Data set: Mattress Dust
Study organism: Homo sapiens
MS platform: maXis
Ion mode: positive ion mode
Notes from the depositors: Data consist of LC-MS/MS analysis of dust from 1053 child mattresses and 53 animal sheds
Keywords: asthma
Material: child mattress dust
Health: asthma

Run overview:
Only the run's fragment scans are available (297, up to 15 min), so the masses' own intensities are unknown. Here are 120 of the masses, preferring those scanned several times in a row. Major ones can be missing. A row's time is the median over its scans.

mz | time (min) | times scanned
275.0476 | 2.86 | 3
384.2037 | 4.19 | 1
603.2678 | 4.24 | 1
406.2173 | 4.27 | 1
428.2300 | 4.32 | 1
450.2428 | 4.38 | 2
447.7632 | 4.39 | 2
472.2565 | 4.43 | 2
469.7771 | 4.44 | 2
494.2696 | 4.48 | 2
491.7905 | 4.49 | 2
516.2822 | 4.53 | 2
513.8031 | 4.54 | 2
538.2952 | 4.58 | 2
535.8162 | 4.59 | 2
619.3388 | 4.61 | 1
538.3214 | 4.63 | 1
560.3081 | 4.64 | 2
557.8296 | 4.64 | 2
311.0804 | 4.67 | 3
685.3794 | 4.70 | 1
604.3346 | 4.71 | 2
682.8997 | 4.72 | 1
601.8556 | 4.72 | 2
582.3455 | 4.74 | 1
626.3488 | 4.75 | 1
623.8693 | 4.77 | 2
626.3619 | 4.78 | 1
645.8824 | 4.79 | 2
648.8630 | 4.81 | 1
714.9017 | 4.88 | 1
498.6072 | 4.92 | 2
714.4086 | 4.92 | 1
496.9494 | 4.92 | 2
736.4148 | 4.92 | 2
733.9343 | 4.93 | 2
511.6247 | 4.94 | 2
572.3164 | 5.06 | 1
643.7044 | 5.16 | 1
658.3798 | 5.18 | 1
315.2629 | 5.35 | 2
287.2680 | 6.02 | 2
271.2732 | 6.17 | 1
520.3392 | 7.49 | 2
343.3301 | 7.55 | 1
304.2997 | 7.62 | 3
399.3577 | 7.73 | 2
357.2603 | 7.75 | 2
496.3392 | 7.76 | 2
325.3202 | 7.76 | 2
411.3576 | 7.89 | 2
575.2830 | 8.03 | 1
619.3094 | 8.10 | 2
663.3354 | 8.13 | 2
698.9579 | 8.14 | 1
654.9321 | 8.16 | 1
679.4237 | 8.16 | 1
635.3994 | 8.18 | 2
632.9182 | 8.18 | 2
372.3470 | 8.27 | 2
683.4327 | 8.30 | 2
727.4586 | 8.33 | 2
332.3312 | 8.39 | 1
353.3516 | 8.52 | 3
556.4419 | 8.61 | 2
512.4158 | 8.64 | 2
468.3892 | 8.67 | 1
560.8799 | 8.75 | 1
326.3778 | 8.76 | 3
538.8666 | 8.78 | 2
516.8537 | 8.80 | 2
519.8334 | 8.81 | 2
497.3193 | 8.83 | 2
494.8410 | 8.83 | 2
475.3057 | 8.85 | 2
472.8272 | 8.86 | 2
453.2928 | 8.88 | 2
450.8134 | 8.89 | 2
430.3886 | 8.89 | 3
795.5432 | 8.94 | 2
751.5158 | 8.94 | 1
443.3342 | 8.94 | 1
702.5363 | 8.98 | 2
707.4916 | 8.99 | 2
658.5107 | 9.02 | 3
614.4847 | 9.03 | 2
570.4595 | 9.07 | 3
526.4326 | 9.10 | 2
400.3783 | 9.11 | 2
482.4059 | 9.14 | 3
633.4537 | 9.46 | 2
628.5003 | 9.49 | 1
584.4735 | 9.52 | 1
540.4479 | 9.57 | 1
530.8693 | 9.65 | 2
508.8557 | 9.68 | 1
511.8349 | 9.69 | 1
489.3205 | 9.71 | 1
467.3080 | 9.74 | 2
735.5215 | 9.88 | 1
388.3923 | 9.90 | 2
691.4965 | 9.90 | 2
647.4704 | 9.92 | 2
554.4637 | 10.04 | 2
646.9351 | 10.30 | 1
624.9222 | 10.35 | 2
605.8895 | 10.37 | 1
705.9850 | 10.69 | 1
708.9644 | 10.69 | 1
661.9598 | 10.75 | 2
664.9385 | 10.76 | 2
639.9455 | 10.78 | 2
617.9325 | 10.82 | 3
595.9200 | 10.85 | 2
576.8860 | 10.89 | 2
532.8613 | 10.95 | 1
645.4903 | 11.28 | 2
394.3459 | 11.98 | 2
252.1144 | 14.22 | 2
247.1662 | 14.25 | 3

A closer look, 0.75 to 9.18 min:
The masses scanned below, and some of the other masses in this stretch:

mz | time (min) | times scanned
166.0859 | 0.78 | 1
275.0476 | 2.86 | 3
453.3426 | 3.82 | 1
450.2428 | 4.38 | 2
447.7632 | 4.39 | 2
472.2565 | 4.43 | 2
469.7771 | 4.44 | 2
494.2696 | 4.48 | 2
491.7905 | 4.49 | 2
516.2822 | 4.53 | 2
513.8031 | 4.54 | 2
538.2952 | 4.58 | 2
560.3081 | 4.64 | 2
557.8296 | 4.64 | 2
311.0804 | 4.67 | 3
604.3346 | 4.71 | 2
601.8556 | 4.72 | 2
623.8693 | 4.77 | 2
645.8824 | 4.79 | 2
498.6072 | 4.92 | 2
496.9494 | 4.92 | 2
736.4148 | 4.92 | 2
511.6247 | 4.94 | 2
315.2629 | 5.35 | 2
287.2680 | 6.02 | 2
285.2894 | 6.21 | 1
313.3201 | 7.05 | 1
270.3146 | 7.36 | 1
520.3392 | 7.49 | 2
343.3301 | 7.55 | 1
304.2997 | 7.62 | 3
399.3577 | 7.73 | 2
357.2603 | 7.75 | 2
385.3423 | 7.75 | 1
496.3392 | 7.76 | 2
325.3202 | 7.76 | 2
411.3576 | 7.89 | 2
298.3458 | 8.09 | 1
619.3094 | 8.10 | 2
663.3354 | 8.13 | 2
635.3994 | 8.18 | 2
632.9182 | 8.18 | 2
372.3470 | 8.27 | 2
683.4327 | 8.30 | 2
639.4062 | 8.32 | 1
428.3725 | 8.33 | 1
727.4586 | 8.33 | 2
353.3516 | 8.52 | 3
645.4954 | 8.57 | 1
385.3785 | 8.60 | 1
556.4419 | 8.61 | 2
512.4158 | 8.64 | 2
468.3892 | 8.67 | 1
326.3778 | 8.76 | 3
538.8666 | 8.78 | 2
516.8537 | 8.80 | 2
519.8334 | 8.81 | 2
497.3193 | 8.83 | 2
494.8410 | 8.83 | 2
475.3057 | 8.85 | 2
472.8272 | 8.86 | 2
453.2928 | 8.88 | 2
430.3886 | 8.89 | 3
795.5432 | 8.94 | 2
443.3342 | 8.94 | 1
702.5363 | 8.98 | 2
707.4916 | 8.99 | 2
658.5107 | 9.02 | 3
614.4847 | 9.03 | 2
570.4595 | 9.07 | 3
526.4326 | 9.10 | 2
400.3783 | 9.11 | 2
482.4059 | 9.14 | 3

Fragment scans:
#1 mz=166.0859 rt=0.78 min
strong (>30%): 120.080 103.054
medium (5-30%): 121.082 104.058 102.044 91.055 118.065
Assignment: [M+H]+ of C9H11NO2; best candidate, uncertain: Phenylalanine, NC(Cc1ccccc1)C(=O)O. Confidence 0.66.
Fragment ions:
  m/z 91.055 C7H7+ (C2H5NO2 lost)
  m/z 103.054 C8H7+ (CH5NO2 lost)
  m/z 118.065 C8H8N+ (CH4O2 lost)
  m/z 120.080 C8H10N+ (CH2O2 lost)
Candidates for C9H11NO2 [M+H]+, with the chance of each:
  Phenylalanine, NC(Cc1ccccc1)C(=O)O (0.66)
  other (0.34)

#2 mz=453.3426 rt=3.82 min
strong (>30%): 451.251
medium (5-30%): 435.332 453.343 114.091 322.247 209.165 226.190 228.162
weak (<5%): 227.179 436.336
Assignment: Ion formula probably C24H45N4O4+. Some main peaks are unassigned, so the spectrum may be mixed.

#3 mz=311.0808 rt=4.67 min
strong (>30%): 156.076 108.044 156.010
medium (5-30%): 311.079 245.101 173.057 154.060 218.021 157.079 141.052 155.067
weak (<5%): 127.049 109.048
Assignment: [M+H]+ of C12H14N4O4S, probably Sulfadimethoxine, COc1cc(NS(=O)(=O)c2ccc(N)cc2)nc(OC)n1. Confidence 0.78. Likely class: Benzene and substituted derivatives.
Fragment ions:
  m/z 108.044 C6H6NO+
  m/z 127.049 C5H7N2O2+
  m/z 154.060 C6H8N3O2+ (*Nc1cc(OC)nc(OC)n1)
  m/z 156.010 C6H6NO2S+ (*S(=O)(=O)c1ccc(N)cc1)
  m/z 156.076 C6H10N3O2+ (*Nc1cc(OC)nc(OC)n1)
  m/z 173.057 C6H9N2O4+
  m/z 245.101 C12H13N4O2+ (H2O2S lost)
  m/z 311.079 C12H15N4O4S+ (precursor)
Candidates for C12H14N4O4S [M+H]+, with the chance of each:
  Sulfadimethoxine, COc1cc(NS(=O)(=O)c2ccc(N)cc2)nc(OC)n1 (0.78)
  sulphamoprine, COc1cc(OC)nc(NS(=O)(=O)c2ccc(N)cc2)n1 (0.09)
  Sulfadoxine, COc1ncnc(NS(=O)(=O)c2ccc(N)cc2)c1OC (0.05)
  other (0.08)

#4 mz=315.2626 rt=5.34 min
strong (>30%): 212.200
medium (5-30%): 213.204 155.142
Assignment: [M+H]+ of C17H34N2O3; best candidate, uncertain: 2-[3-(decanoylamino)propyl-dimethylazaniumyl]acetate, CCCCCCCCCC(=O)NCCC[N+](C)(C)CC(=O)[O-]. Confidence 0.54.
Fragment ions:
  m/z 155.142 C10H19O+
  m/z 212.200 C13H26NO+
Candidates for C17H34N2O3 [M+H]+, with the chance of each:
  2-[3-(decanoylamino)propyl-dimethylazaniumyl]acetate, CCCCCCCCCC(=O)NCCC[N+](C)(C)CC(=O)[O-] (0.54)
  other (0.46)

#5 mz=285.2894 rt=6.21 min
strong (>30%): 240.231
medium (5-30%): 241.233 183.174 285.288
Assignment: [M+H]+ of C17H36N2O; probably N-[3-(Dimethylamino)propyl]dodecanamide, CCCCCCCCCCCC(=O)NCCCN(C)C or a near isomer. Confidence 0.90.
Fragment ions:
  m/z 183.174 C12H23O+
  m/z 240.231 C15H30NO+ (C2H7N lost)
  m/z 285.288 C17H37N2O+ (precursor)

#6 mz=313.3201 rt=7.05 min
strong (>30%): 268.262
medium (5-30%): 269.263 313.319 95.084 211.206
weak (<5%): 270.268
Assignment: [M+H]+ of C19H40N2O; probably N-[3-(dimethylamino)propyl]tetradecanamide, CCCCCCCCCCCCCC(=O)NCCCN(C)C or a near isomer. Confidence 0.81.
Fragment ions:
  m/z 95.084 C7H11+
  m/z 211.206 C14H27O+
  m/z 268.262 C17H34NO+ (C2H7N lost)
  m/z 313.319 C19H41N2O+ (precursor)

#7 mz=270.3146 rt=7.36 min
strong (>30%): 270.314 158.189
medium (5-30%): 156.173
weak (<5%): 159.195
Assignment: [M]+ of C18H40N, probably Dimethyldioctylammonium, CCCCCCCC[N+](C)(C)CCCCCCCC. Confidence 0.83. Likely class: Organonitrogen compounds.
Fragment ions:
  m/z 156.173 C10H22N+
  m/z 158.189 C10H24N+
  m/z 270.314 C18H40N+ (precursor)
Candidates for C18H40N [M]+, with the chance of each:
  Dimethyldioctylammonium, CCCCCCCC[N+](C)(C)CCCCCCCC (0.83)
  other (0.17)

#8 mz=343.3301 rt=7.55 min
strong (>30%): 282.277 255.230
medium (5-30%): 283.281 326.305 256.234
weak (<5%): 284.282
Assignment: Ion C20H43N2O2+, likely [M+H]+ of C20H42N2O2; structure open. Confidence 0.98.
Fragment ions:
  m/z 255.230 C16H31O2+ (C4H12N2 lost)
  m/z 282.277 C18H36NO+ (C2H7NO lost)
  m/z 326.305 C20H40NO2+ (NH3 lost)

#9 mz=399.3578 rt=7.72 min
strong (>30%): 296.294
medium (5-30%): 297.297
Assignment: [M+H]+ of C23H46N2O3; probably pendecamaine, CCCCCCCCCCCCCCCC(=O)NCCC[N+](C)(C)CC(=O)[O-] or a near isomer. Confidence 0.80.
Fragment ions:
  m/z 296.294 C19H38NO+

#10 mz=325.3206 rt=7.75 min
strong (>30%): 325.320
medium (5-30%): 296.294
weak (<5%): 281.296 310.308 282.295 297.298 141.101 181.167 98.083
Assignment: Ion C20H41N2O+, likely [M+H]+ of C20H40N2O; structure open. Confidence 0.82.
Fragment ions:
  m/z 141.101 C7H13N2O+
  m/z 281.296 C18H37N2+ (C2H4O lost)
  m/z 296.294 C19H38NO+ (CH3N lost)
  m/z 325.320 C20H41N2O+ (precursor)
Candidates for C20H40N2O [M+H]+, with the chance of each:
  2-(2-pentadecyl-4,5-dihydroimidazol-1-yl)ethanol, CCCCCCCCCCCCCCCC1=NCCN1CCO (0.44)
  other (0.56)

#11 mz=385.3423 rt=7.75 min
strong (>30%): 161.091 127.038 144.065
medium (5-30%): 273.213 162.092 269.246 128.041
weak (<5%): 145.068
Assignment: Ion formula probably C22H45N2O3+. Another ion of the same compound would help confirm this. Confidence 0.58.
Fragment ions:
  m/z 127.038 C6H7O3+
  m/z 144.065 C6H10NO3+
  m/z 161.091 C6H13N2O3+
  m/z 269.246 C17H33O2+

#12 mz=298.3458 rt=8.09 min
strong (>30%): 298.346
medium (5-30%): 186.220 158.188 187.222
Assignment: The ion is C20H44N+. This scan alone may not settle the call.

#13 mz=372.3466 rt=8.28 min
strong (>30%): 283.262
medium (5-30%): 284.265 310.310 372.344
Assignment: Ion C22H46NO3+, likely [M+H]+ of C22H45NO3; structure open. Confidence 0.82.
Fragment ions:
  m/z 283.262 C18H35O2+ (C4H11NO lost)
  m/z 310.310 C20H40NO+ (C2H6O2 lost)
  m/z 372.344 C22H46NO3+ (precursor)
Candidates for C22H46NO3 [M]+, with the chance of each:
  2-hexadecanoyloxyethyl-(2-hydroxyethyl)-dimethylazanium, CCCCCCCCCCCCCCCC(=O)OCC[N+](C)(C)CCO (0.11)
  other (0.89)

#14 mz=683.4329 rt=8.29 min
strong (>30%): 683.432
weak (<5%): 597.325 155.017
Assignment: [M+H]+ of C37H62O11; best candidate, uncertain: Dereplicator Identification - 26-deoxylaidlomycin, CCC(=O)OC(C(C)C(=O)O)C(C)C1OC2(CCC(C)(C3CCC(C)(C4OC(C5OC(C)(O)C(C)CC5C)CC4C)O3)O2)CC(O)C1C. This scan alone may not settle the call. Confidence 0.60.
Fragment ions:
  m/z 597.325 C31H49O11+ (C6H14 lost)
  m/z 683.432 C37H63O11+ (precursor)
Candidates for C37H62O11 [M+H]+, with the chance of each:
  Dereplicator Identification - 26-deoxylaidlomycin, CCC(=O)OC(C(C)C(=O)O)C(C)C1OC2(CCC(C)(C3CCC(C)(C4OC(C5OC(C)(O)C(C)CC5C)CC4C)O3)O2)CC(O)C1C (0.60)
  CCC(=O)OC(C(C)C(=O)O)C(C)C1OC2(CCC1C)CCC(C)(C1CCC(C)(C3OC(C4OC(O)(CO)C(C)CC4C)CC3C)O1)O2 (in silico) (0.03)
  other (0.37)

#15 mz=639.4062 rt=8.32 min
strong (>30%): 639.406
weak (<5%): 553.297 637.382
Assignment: [M+Na]+ of C33H60O10; best candidate, uncertain: Nonoxynol-9, CCCCCCCCCc1ccc(OCCOCCOCCOCCOCCOCCOCCOCCOCCO)cc1. This scan alone may not settle the call. Confidence 0.61.
Fragment ions:
  m/z 553.297 C27H46NaO10+ (C6H14 lost)
  m/z 639.406 C33H60NaO10+ (precursor)
Candidates for C33H60O10 [M+Na]+, with the chance of each:
  Nonoxynol-9, CCCCCCCCCc1ccc(OCCOCCOCCOCCOCCOCCOCCOCCOCCO)cc1 (0.61)
  other (0.39)

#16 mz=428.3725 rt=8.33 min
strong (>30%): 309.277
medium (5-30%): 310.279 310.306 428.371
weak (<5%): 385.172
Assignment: The ion is C25H50NO4+. This scan alone may not settle the call. Confidence 0.94.
Fragment ions:
  m/z 309.277 C20H37O2+
  m/z 428.371 C25H50NO4+ (precursor)

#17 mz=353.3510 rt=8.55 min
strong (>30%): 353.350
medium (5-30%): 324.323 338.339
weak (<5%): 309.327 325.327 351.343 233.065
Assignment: Ion C22H45N2O+, likely [M+H]+ of C22H44N2O; structure open. Confidence 0.77.
Fragment ions:
  m/z 309.327 C20H41N2+ (C2H4O lost)
  m/z 324.323 C21H42NO+ (CH3N lost)
  m/z 353.350 C22H45N2O+ (precursor)
Candidates, with the chance of each:
  2-(2-heptadecyl-4,5-dihydroimidazol-1-yl)ethanol, CCCCCCCCCCCCCCCCCC1=NCCN1CCO as [M+H]+ (0.43)
  CCCCCCCCCCCCCCCC1=NCC[N+]1(CC)CCO as [M]+ (0.04)
  other (0.53)

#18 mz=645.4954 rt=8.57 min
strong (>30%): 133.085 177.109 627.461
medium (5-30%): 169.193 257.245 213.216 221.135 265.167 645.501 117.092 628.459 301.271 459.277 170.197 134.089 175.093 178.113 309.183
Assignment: Fragments with one fitting formula: 169.193 C12H25+.

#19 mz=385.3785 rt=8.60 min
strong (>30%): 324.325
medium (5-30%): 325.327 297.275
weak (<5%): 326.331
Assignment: Ion C23H49N2O2+, likely [M+H]+ of C23H48N2O2; structure open. Confidence 0.72.
Fragment ions:
  m/z 297.275 C19H37O2+ (C4H12N2 lost)
  m/z 324.325 C21H42NO+ (C2H7NO lost)
Candidates for C23H48N2O2 [M+H]+, with the chance of each:
  N,N-dimethyl-3-(octadecanoylamino)propan-1-amine oxide, CCCCCCCCCCCCCCCCCC(=O)NCCC[N+](C)(C)[O-] (0.49)
  other (0.51)

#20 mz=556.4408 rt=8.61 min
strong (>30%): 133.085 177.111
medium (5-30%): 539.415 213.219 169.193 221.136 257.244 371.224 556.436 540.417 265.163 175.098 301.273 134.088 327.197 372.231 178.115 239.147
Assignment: Tentatively Octaethylene glycol monododecyl ether, CCCCCCCCCCCCOCCOCCOCCOCCOCCOCCOCCOCCO or a related isomer (C28H58O9, [M+NH4]+). Confidence 0.60.
Fragment ions:
  m/z 133.085 C6H13O3+
  m/z 169.193 C12H25+
  m/z 213.219 C14H29O+
  m/z 221.136 C10H21O5+
  m/z 239.147 C10H23O6+
  m/z 265.163 C12H25O6+
  m/z 301.273 C18H37O3+
  m/z 371.224 C16H35O9+
  m/z 539.415 C28H59O9+ (NH3 lost)
  m/z 556.436 C28H62NO9+ (precursor)

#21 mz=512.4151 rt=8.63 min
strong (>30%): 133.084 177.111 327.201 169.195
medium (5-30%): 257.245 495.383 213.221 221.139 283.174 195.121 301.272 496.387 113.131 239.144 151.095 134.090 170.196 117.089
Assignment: Tentatively Dodecylheptaglycol, CCCCCCCCCCCCOCCOCCOCCOCCOCCOCCOCCO or a related isomer (C26H54O8, [M+NH4]+). Confidence 0.64.
Fragment ions:
  m/z 113.131 C8H17+
  m/z 117.089 C6H13O2+
  m/z 133.084 C6H13O3+
  m/z 151.095 C6H15O4+
  m/z 169.195 C12H25+
  m/z 195.121 C8H19O5+
  m/z 213.221 C14H29O+
  m/z 221.139 C10H21O5+
  m/z 257.245 C16H33O2+
  m/z 283.174 C12H27O7+
  m/z 327.201 C14H31O8+
  m/z 495.383 C26H55O8+ (NH3 lost)

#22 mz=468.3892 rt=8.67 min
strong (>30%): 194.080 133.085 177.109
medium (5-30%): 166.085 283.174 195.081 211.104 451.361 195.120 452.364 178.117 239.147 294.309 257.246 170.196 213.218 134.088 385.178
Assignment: The ion is C24H54NO7+.

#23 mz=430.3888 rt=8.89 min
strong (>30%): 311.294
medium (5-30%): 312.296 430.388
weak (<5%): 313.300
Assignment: Tentatively bis(2-hydroxyethyl)-methyl-(2-octadecanoyloxyethyl)azanium, CCCCCCCCCCCCCCCCCC(=O)OCC[N+](C)(CCO)CCO or a related isomer (C25H52NO4, [M]+). Confidence 0.62.
Fragment ions:
  m/z 311.294 C20H39O2+
  m/z 430.388 C25H52NO4+ (precursor)

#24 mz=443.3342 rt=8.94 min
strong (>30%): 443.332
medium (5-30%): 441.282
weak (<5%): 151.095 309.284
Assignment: The ion is C23H48NaO6+. Another ion of the same compound would help confirm this.

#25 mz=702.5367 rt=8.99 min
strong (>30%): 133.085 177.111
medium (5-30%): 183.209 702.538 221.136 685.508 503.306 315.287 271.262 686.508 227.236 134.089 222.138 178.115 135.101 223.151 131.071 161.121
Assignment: Tentatively CCCCCCCCCCCCCOCCOCCOCCOCCOCCOCCOCCOCCOCCOCCOCCO or a related isomer (C35H72O12, [M+NH4]+). Confidence 0.51. Likely class: Organooxygen compounds.
Fragment ions:
  m/z 131.071 C6H11O3+
  m/z 133.085 C6H13O3+
  m/z 135.101 C6H15O3+
  m/z 183.209 C13H27+
  m/z 221.136 C10H21O5+
  m/z 223.151 C10H23O5+
  m/z 227.236 C15H31O+
  m/z 271.262 C17H35O2+
  m/z 315.287 C19H39O3+
  m/z 503.306 C22H47O12+
  m/z 685.508 C35H73O12+ (NH3 lost)
  m/z 686.508 C34H72NO12+ (CH4 lost)
  m/z 702.538 C35H76NO12+ (precursor)
Candidates for C35H72O12 [M+NH4]+, with the chance of each:
  CCCCCCCCCCCCCOCCOCCOCCOCCOCCOCCOCCOCCOCCOCCOCCO (0.41)
  CC(C)CCCCCCCCCCOCCOCCOCCOCCOCCOCCOCCOCCOCCOCCOCCO (0.07)
  other (0.52)

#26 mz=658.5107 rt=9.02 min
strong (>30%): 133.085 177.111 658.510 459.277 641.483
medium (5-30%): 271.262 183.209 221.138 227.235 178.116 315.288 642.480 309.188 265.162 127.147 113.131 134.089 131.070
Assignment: Ion C33H72NO11+, likely [M+NH4]+ of C33H68O11; structure open. Confidence 0.97. Likely class: Organooxygen compounds.
Fragment ions:
  m/z 113.131 C8H17+
  m/z 127.147 C9H19+
  m/z 131.070 C6H11O3+
  m/z 133.085 C6H13O3+
  m/z 183.209 C13H27+
  m/z 221.138 C10H21O5+
  m/z 227.235 C15H31O+
  m/z 265.162 C12H25O6+
  m/z 271.262 C17H35O2+
  m/z 315.288 C19H39O3+
  m/z 459.277 C20H43O11+
  m/z 641.483 C33H69O11+ (NH3 lost)
  m/z 642.480 C32H68NO11+ (CH4 lost)
  m/z 658.510 C33H72NO11+ (precursor)
Candidates for C33H68O11 [M+NH4]+, with the chance of each:
  C13-Alcohol-10-ethoxylate, CCCCCCCCCCCCCOCCOCCOCCOCCOCCOCCOCCOCCOCCOCCO (0.26)
  CC(C)CCCCCCCCCCOCCOCCOCCOCCOCCOCCOCCOCCOCCOCCO (0.09)
  other (0.65)

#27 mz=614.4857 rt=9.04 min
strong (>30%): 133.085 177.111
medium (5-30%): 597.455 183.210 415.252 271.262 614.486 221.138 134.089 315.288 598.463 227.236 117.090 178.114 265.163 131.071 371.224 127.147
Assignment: Tentatively CCCCCCCCCCCCCOCCOCCOCCOCCOCCOCCOCCOCCOCCO or a related isomer (C31H64O10, [M+NH4]+). Confidence 0.51.
Fragment ions:
  m/z 117.090 C6H13O2+
  m/z 127.147 C9H19+
  m/z 131.071 C6H11O3+
  m/z 133.085 C6H13O3+
  m/z 183.210 C13H27+
  m/z 221.138 C10H21O5+
  m/z 227.236 C15H31O+
  m/z 265.163 C12H25O6+
  m/z 271.262 C17H35O2+
  m/z 315.288 C19H39O3+
  m/z 371.224 C16H35O9+
  m/z 415.252 C18H39O10+
  m/z 597.455 C31H65O10+ (NH3 lost)
  m/z 614.486 C31H68NO10+ (precursor)
Candidates for C31H64O10 [M+NH4]+, with the chance of each:
  CCCCCCCCCCCCCOCCOCCOCCOCCOCCOCCOCCOCCOCCO (0.37)
  CC(C)CCCCCCCCCCOCCOCCOCCOCCOCCOCCOCCOCCOCCO (0.06)
  CCCCCCCCCCC(C)COCCOCCOCCOCCOCCOCCOCCOCCOCCO (0.04)
  other (0.53)

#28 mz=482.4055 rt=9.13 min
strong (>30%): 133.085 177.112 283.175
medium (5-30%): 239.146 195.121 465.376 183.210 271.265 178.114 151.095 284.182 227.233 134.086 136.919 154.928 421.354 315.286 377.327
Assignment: Ion C25H56NO7+, likely [M+NH4]+ of C25H52O7; structure open. Confidence 0.86.
Fragment ions:
  m/z 151.095 C6H15O4+
  m/z 183.210 C13H27+
  m/z 195.121 C8H19O5+
  m/z 283.175 C12H27O7+
  m/z 377.327 C21H45O5+
  m/z 421.354 C23H49O6+ (C2H7NO lost)
  m/z 465.376 C25H53O7+ (NH3 lost)
Candidates for C25H52O7 [M+NH4]+, with the chance of each:
  CCCCCCCCCCCCCOCCOCCOCCOCCOCCOCCO (0.24)
  CCCCCCCCCCCC(C)OCCOCCOCCOCCOCCOCCO (in silico) (0.08)
  other (0.68)

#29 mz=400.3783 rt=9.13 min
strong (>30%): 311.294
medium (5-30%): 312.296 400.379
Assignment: Tentatively 2-hydroxyethyl-dimethyl-(2-octadecanoyloxyethyl)azanium, CCCCCCCCCCCCCCCCCC(=O)OCC[N+](C)(C)CCO or a related isomer (C24H50NO3, [M]+). Confidence 0.59.
Fragment ions:
  m/z 311.294 C20H39O2+ (C4H11NO lost)
  m/z 400.379 C24H50NO3+ (precursor)

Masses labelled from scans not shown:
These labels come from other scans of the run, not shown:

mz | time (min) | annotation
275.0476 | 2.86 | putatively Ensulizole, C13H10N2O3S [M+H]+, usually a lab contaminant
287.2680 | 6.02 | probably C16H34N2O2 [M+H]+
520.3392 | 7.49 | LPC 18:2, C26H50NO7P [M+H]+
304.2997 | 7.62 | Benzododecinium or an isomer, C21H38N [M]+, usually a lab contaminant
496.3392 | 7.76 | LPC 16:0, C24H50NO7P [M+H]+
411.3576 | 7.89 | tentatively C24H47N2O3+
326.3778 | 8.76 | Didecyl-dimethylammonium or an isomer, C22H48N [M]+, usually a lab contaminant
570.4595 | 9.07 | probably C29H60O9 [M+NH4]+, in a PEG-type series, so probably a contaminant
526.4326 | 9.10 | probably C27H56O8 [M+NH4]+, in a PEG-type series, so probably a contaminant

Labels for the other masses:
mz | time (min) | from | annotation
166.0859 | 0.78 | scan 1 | tentatively Phenylalanine, C9H11NO2 [M+H]+
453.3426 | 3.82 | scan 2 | tentatively C24H45N4O4+ (the spectrum may be mixed)
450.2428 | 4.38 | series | likely a PEG-type polymer or detergent, in a series 44.026 Da apart in neutral mass
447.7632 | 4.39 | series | likely a PEG-type polymer or detergent, in a series 44.026 Da apart in neutral mass
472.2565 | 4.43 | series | likely a PEG-type polymer or detergent, in a series 44.026 Da apart in neutral mass
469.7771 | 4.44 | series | likely a PEG-type polymer or detergent, in a series 44.026 Da apart in neutral mass
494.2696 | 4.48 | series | likely a PEG-type polymer or detergent, in a series 44.026 Da apart in neutral mass
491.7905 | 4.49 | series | likely a PEG-type polymer or detergent, in a series 44.026 Da apart in neutral mass
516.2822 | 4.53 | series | likely a PEG-type polymer or detergent, in a series 44.026 Da apart in neutral mass
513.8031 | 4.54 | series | likely a PEG-type polymer or detergent, in a series 44.026 Da apart in neutral mass
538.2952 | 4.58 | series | likely a PEG-type polymer or detergent, in a series 44.026 Da apart in neutral mass
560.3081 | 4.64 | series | likely a PEG-type polymer or detergent, in a series 44.026 Da apart in neutral mass
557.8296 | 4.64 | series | likely a PEG-type polymer or detergent, in a series 44.026 Da apart in neutral mass
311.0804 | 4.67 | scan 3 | likely Sulfadimethoxine, C12H14N4O4S [M+H]+, often an added standard
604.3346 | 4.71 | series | likely a PEG-type polymer or detergent, in a series 44.026 Da apart in neutral mass
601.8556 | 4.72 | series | likely a PEG-type polymer or detergent, in a series 44.026 Da apart in neutral mass
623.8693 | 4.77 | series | likely a PEG-type polymer or detergent, in a series 44.026 Da apart in neutral mass
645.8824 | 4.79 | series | likely a PEG-type polymer or detergent, in a series 44.026 Da apart in neutral mass
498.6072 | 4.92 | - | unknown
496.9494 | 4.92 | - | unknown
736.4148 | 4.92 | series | likely a PEG-type polymer or detergent, in a series 44.026 Da apart in neutral mass
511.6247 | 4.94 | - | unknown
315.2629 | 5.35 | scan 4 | tentatively 2-[3-(decanoylamino)propyl-dimethylazaniumyl]acetate, C17H34N2O3 [M+H]+, usually a lab contaminant
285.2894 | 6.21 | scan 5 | likely N-[3-(Dimethylamino)propyl]dodecanamide or an isomer, C17H36N2O [M+H]+, usually a lab contaminant
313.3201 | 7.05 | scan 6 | likely N-[3-(dimethylamino)propyl]tetradecanamide or an isomer, C19H40N2O [M+H]+, usually a lab contaminant
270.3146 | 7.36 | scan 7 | likely Dimethyldioctylammonium, C18H40N [M]+, usually a lab contaminant
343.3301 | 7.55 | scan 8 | probably C20H42N2O2 [M+H]+
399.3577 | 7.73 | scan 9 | likely pendecamaine or an isomer, C23H46N2O3 [M+H]+, usually a lab contaminant
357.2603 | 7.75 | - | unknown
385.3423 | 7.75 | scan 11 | tentatively C22H45N2O3+
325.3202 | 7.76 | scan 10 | probably C20H40N2O [M+H]+
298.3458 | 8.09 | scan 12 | probably C20H44N+
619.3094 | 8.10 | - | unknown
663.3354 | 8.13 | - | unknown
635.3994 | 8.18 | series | likely a PEG-type polymer or detergent, in a series 44.026 Da apart in neutral mass
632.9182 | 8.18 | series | likely a PEG-type polymer or detergent, in a series 44.026 Da apart in neutral mass
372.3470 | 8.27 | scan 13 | probably C22H45NO3 [M+H]+
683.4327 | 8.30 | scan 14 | tentatively Dereplicator Identification - 26-deoxylaidlomycin, C37H62O11 [M+H]+
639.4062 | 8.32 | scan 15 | tentatively Nonoxynol-9, C33H60O10 [M+Na]+, usually a lab contaminant
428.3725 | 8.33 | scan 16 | probably C25H50NO4+
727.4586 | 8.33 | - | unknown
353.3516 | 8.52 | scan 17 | probably C22H44N2O [M+H]+
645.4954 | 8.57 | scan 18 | unknown
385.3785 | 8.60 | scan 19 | probably C23H48N2O2 [M+H]+
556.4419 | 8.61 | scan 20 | tentatively Octaethylene glycol monododecyl ether or an isomer, C28H58O9 [M+NH4]+, usually a lab contaminant
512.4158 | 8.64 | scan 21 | tentatively Dodecylheptaglycol or an isomer, C26H54O8 [M+NH4]+, usually a lab contaminant
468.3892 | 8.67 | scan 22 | probably C24H54NO7+
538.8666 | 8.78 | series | likely a PEG-type polymer or detergent, in a series 44.026 Da apart in neutral mass
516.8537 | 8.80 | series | likely a PEG-type polymer or detergent, in a series 44.026 Da apart in neutral mass
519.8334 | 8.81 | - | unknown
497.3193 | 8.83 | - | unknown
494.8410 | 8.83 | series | likely a PEG-type polymer or detergent, in a series 44.026 Da apart in neutral mass
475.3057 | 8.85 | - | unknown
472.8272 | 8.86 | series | likely a PEG-type polymer or detergent, in a series 44.026 Da apart in neutral mass
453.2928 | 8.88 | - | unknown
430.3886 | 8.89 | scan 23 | tentatively bis(2-hydroxyethyl)-methyl-(2-octadecanoyloxyethyl)azanium or an isomer, C25H52NO4 [M]+, usually a lab contaminant
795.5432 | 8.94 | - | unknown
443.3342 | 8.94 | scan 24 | probably C23H48NaO6+
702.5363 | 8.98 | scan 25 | tentatively CCCCCCCCCCCCCOCCOCCOCCOCCOCCOCCOCCOCCOCCOCCOCCO or an isomer, C35H72O12 [M+NH4]+, usually a lab contaminant
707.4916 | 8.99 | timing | probably [M+Na]+ of the molecule that gives 702.5363 (C35H72O12), usually a lab contaminant
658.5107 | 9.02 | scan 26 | probably C33H68O11 [M+NH4]+, in a PEG-type series, so probably a contaminant
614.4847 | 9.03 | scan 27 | tentatively CCCCCCCCCCCCCOCCOCCOCCOCCOCCOCCOCCOCCOCCO or an isomer, C31H64O10 [M+NH4]+, usually a lab contaminant
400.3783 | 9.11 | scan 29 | tentatively 2-hydroxyethyl-dimethyl-(2-octadecanoyloxyethyl)azanium or an isomer, C24H50NO3 [M]+, usually a lab contaminant
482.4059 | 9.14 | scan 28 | probably C25H52O7 [M+NH4]+, in a PEG-type series, so probably a contaminant

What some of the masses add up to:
- At 8.98 min, 2 masses probably come from one molecule, tentatively CCCCCCCCCCCCCOCCOCCOCCOCCOCCOCCOCCOCCOCCOCCOCCO or an isomer (C35H72O12), usually a lab contaminant: 702.5363 [M+NH4]+ and 707.4916 [M+Na]+.